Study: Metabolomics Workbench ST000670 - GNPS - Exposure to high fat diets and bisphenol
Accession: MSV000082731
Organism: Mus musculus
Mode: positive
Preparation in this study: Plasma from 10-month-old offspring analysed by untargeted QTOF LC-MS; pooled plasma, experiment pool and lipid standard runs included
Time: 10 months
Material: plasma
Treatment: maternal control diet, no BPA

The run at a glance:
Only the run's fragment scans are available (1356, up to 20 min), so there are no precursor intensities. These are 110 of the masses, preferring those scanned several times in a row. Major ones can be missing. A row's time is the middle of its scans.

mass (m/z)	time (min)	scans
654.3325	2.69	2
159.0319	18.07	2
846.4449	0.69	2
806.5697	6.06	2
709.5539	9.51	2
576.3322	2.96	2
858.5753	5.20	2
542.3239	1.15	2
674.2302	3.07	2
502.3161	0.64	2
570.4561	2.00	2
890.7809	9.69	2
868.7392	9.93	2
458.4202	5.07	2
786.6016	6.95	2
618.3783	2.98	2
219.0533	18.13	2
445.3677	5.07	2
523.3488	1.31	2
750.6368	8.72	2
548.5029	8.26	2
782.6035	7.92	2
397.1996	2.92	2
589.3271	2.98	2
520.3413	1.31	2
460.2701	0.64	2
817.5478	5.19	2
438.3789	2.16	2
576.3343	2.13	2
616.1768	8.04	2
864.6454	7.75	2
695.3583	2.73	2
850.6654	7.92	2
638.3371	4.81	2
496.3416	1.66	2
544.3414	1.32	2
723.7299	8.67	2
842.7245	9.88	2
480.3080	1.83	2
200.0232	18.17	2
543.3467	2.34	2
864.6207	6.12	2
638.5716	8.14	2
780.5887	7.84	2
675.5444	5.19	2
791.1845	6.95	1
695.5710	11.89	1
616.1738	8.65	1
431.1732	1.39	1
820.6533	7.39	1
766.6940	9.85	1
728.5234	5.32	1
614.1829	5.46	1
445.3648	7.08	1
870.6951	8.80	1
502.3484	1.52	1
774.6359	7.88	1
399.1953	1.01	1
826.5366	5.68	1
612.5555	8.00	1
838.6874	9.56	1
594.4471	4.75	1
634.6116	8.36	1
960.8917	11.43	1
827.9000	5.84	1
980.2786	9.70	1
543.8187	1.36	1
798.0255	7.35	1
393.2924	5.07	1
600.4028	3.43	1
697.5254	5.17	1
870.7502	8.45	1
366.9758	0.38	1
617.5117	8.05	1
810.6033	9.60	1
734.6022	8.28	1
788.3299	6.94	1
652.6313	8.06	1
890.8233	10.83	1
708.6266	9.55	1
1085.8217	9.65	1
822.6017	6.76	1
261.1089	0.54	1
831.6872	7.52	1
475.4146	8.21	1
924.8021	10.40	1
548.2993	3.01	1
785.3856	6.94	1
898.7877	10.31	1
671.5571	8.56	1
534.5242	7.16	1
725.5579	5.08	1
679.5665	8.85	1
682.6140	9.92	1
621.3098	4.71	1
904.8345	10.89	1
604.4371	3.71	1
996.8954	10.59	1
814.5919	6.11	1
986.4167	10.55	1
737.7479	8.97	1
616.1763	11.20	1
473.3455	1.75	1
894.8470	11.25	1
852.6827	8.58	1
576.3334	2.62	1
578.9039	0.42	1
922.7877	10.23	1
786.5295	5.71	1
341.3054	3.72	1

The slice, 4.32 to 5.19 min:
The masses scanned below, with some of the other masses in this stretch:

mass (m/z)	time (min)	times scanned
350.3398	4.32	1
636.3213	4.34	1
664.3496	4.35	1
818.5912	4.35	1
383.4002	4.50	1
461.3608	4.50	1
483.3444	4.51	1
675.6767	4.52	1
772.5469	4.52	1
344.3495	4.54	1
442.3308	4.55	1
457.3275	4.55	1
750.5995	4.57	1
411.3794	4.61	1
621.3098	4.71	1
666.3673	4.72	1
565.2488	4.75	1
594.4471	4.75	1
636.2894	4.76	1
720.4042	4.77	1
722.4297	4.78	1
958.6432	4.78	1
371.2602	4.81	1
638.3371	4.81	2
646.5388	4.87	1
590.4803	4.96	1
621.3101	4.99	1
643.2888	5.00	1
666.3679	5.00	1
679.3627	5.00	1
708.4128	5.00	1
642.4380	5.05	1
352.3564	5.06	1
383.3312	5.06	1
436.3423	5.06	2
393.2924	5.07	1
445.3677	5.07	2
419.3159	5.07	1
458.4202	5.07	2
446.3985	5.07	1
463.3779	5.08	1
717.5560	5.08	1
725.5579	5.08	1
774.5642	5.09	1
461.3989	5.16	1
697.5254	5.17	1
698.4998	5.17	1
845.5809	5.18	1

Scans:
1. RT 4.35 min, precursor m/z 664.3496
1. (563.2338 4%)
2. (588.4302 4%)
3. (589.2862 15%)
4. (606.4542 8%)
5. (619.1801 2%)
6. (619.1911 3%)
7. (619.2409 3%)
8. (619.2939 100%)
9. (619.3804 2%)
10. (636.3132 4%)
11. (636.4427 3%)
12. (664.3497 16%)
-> Losses from the precursor: C2H7N to 619.2939. Candidate ion formulas, none certain: C38H50NO9+ 0.15. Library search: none.

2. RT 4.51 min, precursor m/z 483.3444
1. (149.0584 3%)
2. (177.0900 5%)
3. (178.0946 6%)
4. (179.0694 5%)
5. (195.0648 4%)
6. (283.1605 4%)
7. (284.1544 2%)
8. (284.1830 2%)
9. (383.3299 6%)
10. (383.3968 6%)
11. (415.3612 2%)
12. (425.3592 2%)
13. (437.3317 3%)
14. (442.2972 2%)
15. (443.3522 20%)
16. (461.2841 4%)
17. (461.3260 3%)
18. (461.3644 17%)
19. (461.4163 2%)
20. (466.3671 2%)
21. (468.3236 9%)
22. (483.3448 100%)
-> Tentative composition C29H48NaO4+. Another ion of the same compound would help confirm this.

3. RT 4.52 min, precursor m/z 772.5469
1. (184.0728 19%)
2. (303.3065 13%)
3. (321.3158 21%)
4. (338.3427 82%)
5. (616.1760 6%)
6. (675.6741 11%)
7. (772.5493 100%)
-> A weak lead: PC 34:3;O, C42H78NO9P, [M+H]+. Another ion of the same compound would help confirm this.
Peak assignments: 772.5493 = precursor | 338.3427 = C22H44NO+ | 321.3158 = C22H41O+ | 303.3065 = C22H39+ | 184.0728 = C5H15NO4P+

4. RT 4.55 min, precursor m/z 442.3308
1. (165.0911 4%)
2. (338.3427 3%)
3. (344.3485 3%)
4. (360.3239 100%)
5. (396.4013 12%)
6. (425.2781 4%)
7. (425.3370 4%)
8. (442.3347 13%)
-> Candidate ion formulas, none certain: C28H44NO3+ 0.44. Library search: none.

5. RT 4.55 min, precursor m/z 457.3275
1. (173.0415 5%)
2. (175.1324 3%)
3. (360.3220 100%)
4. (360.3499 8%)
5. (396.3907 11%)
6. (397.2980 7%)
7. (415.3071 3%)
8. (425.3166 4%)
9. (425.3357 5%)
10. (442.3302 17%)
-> Candidate ion formulas, none certain: C24H45N2O6+ 0.09. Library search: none.

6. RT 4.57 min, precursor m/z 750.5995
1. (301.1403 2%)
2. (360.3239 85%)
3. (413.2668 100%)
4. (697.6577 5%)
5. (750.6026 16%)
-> Candidate ion formulas, none certain: C41H85NO8P+ 0.38. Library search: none.

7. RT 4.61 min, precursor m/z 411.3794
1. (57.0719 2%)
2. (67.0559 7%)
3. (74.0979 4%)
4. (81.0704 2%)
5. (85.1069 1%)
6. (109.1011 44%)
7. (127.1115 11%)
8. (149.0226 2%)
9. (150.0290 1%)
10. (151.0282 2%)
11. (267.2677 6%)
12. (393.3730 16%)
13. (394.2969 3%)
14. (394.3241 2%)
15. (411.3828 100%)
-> Composition C26H51O3+; not identified further. Likely class: Fatty Acyls.
Peak assignments: 411.3828 = precursor | 393.3730 = C26H49O2+ (H2O lost) | 267.2677 = C18H35O+ | 127.1115 = C8H15O+ | 109.1011 = C8H13+ | 81.0704 = C6H9+

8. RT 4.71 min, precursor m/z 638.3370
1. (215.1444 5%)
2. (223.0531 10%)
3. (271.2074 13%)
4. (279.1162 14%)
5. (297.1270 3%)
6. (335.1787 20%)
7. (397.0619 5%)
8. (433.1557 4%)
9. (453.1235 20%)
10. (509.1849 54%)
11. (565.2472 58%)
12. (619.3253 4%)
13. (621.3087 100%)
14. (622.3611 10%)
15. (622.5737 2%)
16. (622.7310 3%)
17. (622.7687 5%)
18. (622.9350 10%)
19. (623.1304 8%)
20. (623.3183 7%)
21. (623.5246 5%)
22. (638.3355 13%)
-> Tentative composition C33H54NO7P2+.
Possible structures for C33H50O7P2 [M+NH4]+ (probability): CC(C)(C)c1ccc(OP2OCC3(CO2)COP(=O)(Oc2ccc(C(C)(C)C)cc2C(C)(C)C)OC3)c(C(C)(C)C)c1, p=39% | something else, p=61%
Peak assignments: 638.3355 = precursor | 621.3087 = C33H51O7P2+ (NH3 lost) | 565.2472 = C29H43O7P2+ (C4H11N lost) | 509.1849 = C25H35O7P2+ | 453.1235 = C21H27O7P2+ | 397.0619 = C17H19O7P2+ | 271.2074 = C19H27O+ | 215.1444 = C15H19O+

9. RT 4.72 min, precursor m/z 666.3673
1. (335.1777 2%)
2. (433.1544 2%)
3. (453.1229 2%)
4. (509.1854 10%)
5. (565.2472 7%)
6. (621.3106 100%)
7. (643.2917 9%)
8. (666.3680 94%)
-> Losses from the precursor: C2H7N to 621.3106. Candidate ion formulas, none certain: C31H56NO14+ 0.22. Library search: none.

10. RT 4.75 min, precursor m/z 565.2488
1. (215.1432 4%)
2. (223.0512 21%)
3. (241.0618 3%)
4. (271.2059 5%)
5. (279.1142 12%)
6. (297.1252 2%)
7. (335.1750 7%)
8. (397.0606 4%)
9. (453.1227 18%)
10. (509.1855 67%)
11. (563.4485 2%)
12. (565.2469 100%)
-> Tentative composition C29H43O7P2+.
Peak assignments: 565.2469 = precursor | 509.1855 = C25H35O7P2+ (C4H8 lost) | 453.1227 = C21H27O7P2+ | 397.0606 = C17H19O7P2+ | 271.2059 = C19H27O+ | 241.0618 = C11H14O4P+ | 215.1432 = C15H19O+

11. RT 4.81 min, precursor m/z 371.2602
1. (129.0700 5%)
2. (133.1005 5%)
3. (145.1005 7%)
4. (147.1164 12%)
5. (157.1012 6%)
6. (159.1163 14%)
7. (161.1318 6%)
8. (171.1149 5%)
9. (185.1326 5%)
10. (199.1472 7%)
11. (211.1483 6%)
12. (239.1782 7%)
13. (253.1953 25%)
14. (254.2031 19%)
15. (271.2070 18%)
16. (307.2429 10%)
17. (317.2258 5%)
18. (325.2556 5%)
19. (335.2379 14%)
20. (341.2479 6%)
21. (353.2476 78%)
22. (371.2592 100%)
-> Composition C24H35O3+; not identified further. Likely class: Steroids and steroid derivatives.
Peak assignments: 371.2592 = precursor | 353.2476 = C24H33O2+ (H2O lost) | 341.2479 = C23H33O2+ (CH2O lost) | 335.2379 = C24H31O+ (2 H2O lost) | 317.2258 = C24H29+ (3 H2O lost) | 307.2429 = C23H31+ (CH2O2 + H2O lost) | 271.2070 = C19H27O+ | 253.1953 = C19H25+ | 239.1782 = C18H23+ | 211.1483 = C16H19+ | 199.1472 = C15H19+ | 185.1326 = C14H17+ | 161.1318 = C12H17+ | 159.1163 = C12H15+ | 157.1012 = C12H13+ | 147.1164 = C11H15+ | 145.1005 = C11H13+ | 133.1005 = C10H13+ | 129.0700 = C10H9+

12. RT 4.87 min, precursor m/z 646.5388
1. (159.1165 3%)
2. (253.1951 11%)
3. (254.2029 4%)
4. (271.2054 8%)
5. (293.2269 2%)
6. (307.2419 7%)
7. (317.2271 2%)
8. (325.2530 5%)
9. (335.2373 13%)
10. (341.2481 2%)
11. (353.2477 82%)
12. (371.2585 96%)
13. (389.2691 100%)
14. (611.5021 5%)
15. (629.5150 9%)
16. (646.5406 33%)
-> Tentative composition C40H72NO5+.
Peak assignments: 646.5406 = precursor | 629.5150 = C40H69O5+ (NH3 lost) | 611.5021 = C40H67O4+ (H2O + NH3 lost) | 389.2691 = C24H37O4+ | 353.2477 = C24H33O2+ | 335.2373 = C24H31O+ | 325.2530 = C23H33O+ | 307.2419 = C23H31+ | 271.2054 = C19H27O+ | 253.1951 = C19H25+

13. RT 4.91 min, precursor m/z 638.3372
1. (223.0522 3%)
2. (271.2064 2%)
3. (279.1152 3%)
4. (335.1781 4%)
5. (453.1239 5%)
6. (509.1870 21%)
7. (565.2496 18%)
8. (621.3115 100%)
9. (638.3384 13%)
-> Tentative composition C33H54NO7P2+.
Possible structures for C33H50O7P2 [M+NH4]+ (probability): CC(C)(C)c1ccc(OP2OCC3(CO2)COP(=O)(Oc2ccc(C(C)(C)C)cc2C(C)(C)C)OC3)c(C(C)(C)C)c1, p=39% | something else, p=61%
Peak assignments: 638.3384 = precursor | 621.3115 = C33H51O7P2+ (NH3 lost) | 565.2496 = C29H43O7P2+ (C4H11N lost) | 509.1870 = C25H35O7P2+ | 453.1239 = C21H27O7P2+

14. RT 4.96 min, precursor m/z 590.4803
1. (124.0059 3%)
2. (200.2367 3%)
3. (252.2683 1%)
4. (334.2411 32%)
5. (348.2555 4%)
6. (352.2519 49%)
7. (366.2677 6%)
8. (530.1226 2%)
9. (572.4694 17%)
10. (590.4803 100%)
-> Likely formula C33H67NO5S ([M+H]+, ion C33H68NO5S+). Likely class: Fatty Acyls.
Possible structures for C33H67NO5S [M+H]+ (probability): 2-(hexadecanoylamino)-3-hydroxyheptadecane-1-sulfonic acid, CCCCCCCCCCCCCCCC(=O)NC(CS(=O)(=O)O)C(O)CCCCCCCCCCCCCC, p=46% | CC(C)CCCCCCCCCCCCC(=O)NC(CS(=O)(=O)O)C(O)CCCCCCCCCCCC(C)C (in silico), p=4% | something else, p=50%
Peak assignments: 590.4803 = precursor | 572.4694 = C33H66NO4S+ (H2O lost) | 366.2677 = C18H40NO4S+ | 352.2519 = C17H38NO4S+ | 348.2555 = C18H38NO3S+ | 334.2411 = C17H36NO3S+ | 200.2367 = C13H30N+ | 124.0059 = C2H6NO3S+

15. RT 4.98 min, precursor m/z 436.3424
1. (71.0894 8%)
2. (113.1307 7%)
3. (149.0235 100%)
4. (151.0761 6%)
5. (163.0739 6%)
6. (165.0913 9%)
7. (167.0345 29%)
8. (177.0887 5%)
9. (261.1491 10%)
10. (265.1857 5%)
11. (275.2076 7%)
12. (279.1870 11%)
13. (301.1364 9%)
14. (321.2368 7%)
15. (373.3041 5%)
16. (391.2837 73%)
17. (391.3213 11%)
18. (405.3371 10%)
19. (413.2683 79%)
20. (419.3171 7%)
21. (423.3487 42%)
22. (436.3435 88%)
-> Likely formula C26H42O4 ([M+NH4]+, ion C26H46NO4+). Likely class: Benzene and substituted derivatives. A better scan would help confirm this.
Peak assignments: 436.3435 = precursor | 419.3171 = C26H43O4+ (NH3 lost) | 391.3213 = C25H43O3+ (CH3NO lost) | 391.2837 = C24H39O4+ (C2H7N lost) | 167.0345 = C8H7O4+ | 165.0913 = C10H13O2+ | 151.0761 = C9H11O2+ | 149.0235 = C8H5O3+

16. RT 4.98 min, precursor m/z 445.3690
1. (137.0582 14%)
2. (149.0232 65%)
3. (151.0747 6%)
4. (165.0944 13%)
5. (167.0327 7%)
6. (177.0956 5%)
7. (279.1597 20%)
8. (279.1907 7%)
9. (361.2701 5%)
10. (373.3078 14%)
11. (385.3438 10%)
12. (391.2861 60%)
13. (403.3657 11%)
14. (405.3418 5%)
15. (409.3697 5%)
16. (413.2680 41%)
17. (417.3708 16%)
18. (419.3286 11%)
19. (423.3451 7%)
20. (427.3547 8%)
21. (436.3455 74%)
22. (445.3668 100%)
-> Composition C29H49O3+; not identified further. A better scan would help confirm this. Much of the strong signal is not assigned to this ion.

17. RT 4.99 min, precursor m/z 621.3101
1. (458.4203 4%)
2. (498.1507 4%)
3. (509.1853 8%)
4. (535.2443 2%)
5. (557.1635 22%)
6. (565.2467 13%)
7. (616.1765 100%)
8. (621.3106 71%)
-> Tentative composition C33H51O7P2+. A better scan would help confirm this. Much of the strong signal is not assigned to this ion.

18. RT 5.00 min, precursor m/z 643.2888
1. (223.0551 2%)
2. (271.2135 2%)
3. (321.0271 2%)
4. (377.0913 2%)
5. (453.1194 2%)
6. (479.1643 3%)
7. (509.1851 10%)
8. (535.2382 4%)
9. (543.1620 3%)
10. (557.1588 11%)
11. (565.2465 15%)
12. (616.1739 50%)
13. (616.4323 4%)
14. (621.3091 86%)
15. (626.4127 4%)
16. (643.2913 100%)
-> Tentative composition C33H50NaO7P2+. Much of the strong signal is not assigned to this ion.

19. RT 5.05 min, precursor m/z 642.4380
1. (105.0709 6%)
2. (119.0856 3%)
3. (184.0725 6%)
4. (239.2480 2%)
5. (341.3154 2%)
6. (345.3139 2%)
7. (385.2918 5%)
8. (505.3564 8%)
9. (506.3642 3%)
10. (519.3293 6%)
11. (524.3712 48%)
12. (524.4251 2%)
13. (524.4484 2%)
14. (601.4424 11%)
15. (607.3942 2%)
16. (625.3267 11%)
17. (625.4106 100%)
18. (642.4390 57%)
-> Losses from the precursor: NH3 to 625.4106. Small ions: 105.0709 C8H9+. No formula scored well. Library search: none.

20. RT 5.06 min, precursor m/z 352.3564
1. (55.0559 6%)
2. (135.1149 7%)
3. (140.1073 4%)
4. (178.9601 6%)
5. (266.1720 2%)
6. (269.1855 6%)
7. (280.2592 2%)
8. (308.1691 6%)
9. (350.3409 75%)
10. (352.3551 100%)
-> Tentative composition C23H46NO+. A better scan would help confirm this.

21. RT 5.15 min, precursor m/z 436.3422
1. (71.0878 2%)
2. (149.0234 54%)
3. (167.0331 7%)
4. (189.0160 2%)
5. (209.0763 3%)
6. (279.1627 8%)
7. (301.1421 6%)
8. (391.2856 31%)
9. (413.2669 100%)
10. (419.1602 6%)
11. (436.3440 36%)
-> Composition C26H46NO4+; not identified further. A better scan would help confirm this.

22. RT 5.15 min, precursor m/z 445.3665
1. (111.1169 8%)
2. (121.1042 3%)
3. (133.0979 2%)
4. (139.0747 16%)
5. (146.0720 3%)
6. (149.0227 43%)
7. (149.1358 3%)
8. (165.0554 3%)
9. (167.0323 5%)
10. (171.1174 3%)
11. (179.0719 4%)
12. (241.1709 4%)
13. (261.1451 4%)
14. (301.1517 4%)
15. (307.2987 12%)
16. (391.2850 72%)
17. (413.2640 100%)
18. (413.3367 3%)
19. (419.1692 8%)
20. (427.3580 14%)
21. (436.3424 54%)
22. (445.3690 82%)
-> Composition C29H49O3+; not identified further. A better scan would help confirm this. Much of the strong signal is not assigned to this ion.

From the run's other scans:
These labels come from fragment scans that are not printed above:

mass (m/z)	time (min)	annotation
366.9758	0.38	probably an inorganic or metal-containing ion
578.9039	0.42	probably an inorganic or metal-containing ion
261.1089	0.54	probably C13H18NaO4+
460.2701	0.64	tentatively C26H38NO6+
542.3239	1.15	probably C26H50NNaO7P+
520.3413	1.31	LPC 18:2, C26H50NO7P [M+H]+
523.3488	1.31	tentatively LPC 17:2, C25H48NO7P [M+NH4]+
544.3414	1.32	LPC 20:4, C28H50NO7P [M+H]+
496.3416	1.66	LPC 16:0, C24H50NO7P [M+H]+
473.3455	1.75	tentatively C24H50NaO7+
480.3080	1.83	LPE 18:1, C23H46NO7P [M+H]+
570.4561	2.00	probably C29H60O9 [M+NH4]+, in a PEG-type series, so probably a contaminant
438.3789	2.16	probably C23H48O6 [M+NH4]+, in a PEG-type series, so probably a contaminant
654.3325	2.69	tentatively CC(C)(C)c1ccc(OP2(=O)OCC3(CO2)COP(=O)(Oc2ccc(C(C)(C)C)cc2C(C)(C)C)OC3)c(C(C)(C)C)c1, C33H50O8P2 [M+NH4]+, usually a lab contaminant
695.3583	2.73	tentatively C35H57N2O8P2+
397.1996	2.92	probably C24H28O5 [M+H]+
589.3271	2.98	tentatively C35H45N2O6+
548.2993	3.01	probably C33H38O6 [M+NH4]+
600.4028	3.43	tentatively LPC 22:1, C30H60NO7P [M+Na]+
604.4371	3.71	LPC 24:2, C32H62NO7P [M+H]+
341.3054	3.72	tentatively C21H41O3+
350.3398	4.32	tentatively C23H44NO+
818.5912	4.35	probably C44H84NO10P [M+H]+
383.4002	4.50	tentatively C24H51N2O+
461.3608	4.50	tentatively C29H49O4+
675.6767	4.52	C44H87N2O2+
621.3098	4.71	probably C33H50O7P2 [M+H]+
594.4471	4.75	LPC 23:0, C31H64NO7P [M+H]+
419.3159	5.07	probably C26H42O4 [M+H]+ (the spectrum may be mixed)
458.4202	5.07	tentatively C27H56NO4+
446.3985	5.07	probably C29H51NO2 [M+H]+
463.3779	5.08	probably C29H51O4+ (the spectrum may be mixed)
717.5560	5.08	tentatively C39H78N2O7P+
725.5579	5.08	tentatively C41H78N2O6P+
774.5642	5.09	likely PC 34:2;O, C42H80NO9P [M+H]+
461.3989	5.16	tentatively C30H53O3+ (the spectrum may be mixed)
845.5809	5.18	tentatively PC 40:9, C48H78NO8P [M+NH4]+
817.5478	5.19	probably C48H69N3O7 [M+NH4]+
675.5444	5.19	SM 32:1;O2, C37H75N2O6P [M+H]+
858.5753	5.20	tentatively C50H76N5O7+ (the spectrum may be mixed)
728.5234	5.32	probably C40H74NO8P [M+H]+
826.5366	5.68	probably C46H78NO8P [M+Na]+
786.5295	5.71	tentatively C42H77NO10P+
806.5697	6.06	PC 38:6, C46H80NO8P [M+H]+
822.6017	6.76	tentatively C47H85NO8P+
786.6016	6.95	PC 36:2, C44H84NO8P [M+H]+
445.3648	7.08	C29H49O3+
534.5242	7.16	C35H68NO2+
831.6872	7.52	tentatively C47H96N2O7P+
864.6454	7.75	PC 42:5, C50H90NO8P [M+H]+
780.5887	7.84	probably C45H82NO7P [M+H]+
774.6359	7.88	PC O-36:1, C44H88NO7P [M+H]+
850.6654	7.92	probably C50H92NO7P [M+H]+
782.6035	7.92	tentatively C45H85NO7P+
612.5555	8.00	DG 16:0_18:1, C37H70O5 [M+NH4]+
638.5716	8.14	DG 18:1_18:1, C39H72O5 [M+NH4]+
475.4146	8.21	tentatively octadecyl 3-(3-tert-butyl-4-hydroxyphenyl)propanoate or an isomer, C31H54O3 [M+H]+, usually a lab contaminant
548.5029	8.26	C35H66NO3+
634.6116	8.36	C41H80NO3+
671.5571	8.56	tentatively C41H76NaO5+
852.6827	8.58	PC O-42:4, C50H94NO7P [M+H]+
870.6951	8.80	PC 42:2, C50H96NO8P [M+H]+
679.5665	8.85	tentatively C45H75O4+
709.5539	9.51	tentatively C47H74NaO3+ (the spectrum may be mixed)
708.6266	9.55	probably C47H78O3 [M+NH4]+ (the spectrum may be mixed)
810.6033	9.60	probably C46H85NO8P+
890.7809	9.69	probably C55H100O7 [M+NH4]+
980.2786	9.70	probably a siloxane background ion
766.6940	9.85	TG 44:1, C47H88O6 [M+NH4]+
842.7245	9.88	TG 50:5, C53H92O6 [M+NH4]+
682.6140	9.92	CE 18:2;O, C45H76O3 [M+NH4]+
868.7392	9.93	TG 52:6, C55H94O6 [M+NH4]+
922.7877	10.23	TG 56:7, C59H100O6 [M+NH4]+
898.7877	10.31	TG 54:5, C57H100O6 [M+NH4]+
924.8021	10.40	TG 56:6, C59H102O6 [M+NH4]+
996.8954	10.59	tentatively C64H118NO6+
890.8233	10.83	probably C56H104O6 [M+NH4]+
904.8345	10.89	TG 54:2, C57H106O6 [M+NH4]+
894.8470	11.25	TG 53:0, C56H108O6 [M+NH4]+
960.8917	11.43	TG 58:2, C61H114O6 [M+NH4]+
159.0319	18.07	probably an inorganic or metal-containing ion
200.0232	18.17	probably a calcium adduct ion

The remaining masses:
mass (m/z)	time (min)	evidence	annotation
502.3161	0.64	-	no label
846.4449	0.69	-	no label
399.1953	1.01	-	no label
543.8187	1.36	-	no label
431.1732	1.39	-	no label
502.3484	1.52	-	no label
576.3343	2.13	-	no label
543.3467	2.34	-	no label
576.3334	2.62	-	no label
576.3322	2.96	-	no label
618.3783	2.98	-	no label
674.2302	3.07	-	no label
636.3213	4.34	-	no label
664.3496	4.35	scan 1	no label
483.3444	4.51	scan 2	tentatively C29H48NaO4+
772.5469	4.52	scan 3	tentatively PC 34:3;O, C42H78NO9P [M+H]+
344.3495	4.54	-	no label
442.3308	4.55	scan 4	no label
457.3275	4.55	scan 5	no label
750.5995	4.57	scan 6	no label
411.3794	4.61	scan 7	C26H51O3+
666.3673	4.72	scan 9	no label
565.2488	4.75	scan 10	tentatively C29H43O7P2+
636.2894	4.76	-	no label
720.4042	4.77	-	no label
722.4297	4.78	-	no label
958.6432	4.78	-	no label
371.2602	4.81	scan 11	C24H35O3+
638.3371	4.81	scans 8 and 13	tentatively C33H54NO7P2+
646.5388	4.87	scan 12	tentatively C40H72NO5+
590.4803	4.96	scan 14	probably C33H67NO5S [M+H]+
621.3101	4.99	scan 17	tentatively C33H51O7P2+ (the spectrum may be mixed)
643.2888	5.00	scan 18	tentatively C33H50NaO7P2+ (the spectrum may be mixed)
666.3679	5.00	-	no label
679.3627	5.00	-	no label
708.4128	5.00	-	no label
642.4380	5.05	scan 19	no label
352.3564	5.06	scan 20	tentatively C23H46NO+
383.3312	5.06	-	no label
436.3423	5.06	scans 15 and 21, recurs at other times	probably C26H42O4 [M+NH4]+ (perhaps background, or a peak's tail)
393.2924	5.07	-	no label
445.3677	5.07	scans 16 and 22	probably C29H49O3+ (the spectrum may be mixed)
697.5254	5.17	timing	probably [M+Na]+ of the molecule that gives 675.5444 (SM 32:1;O2)
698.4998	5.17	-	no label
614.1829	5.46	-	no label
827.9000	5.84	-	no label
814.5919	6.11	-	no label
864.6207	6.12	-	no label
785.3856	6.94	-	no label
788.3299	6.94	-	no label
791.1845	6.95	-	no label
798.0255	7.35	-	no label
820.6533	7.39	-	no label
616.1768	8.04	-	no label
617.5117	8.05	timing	probably [M+Na]+ of the molecule that gives 612.5555 (DG 16:0_18:1)
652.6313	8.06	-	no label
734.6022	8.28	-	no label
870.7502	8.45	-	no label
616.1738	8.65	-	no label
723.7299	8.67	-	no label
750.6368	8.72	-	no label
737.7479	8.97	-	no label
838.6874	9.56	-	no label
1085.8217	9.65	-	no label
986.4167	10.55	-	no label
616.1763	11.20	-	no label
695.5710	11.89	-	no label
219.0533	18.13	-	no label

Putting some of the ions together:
- At 5.19 min, 2 masses probably come from one molecule, SM 32:1;O2 (C37H75N2O6P): 675.5444 [M+H]+ and 697.5254 [M+Na]+.
- At 8.00 min, 2 masses probably come from one molecule, DG 16:0_18:1 (C37H70O5): 612.5555 [M+NH4]+ and 617.5117 [M+Na]+.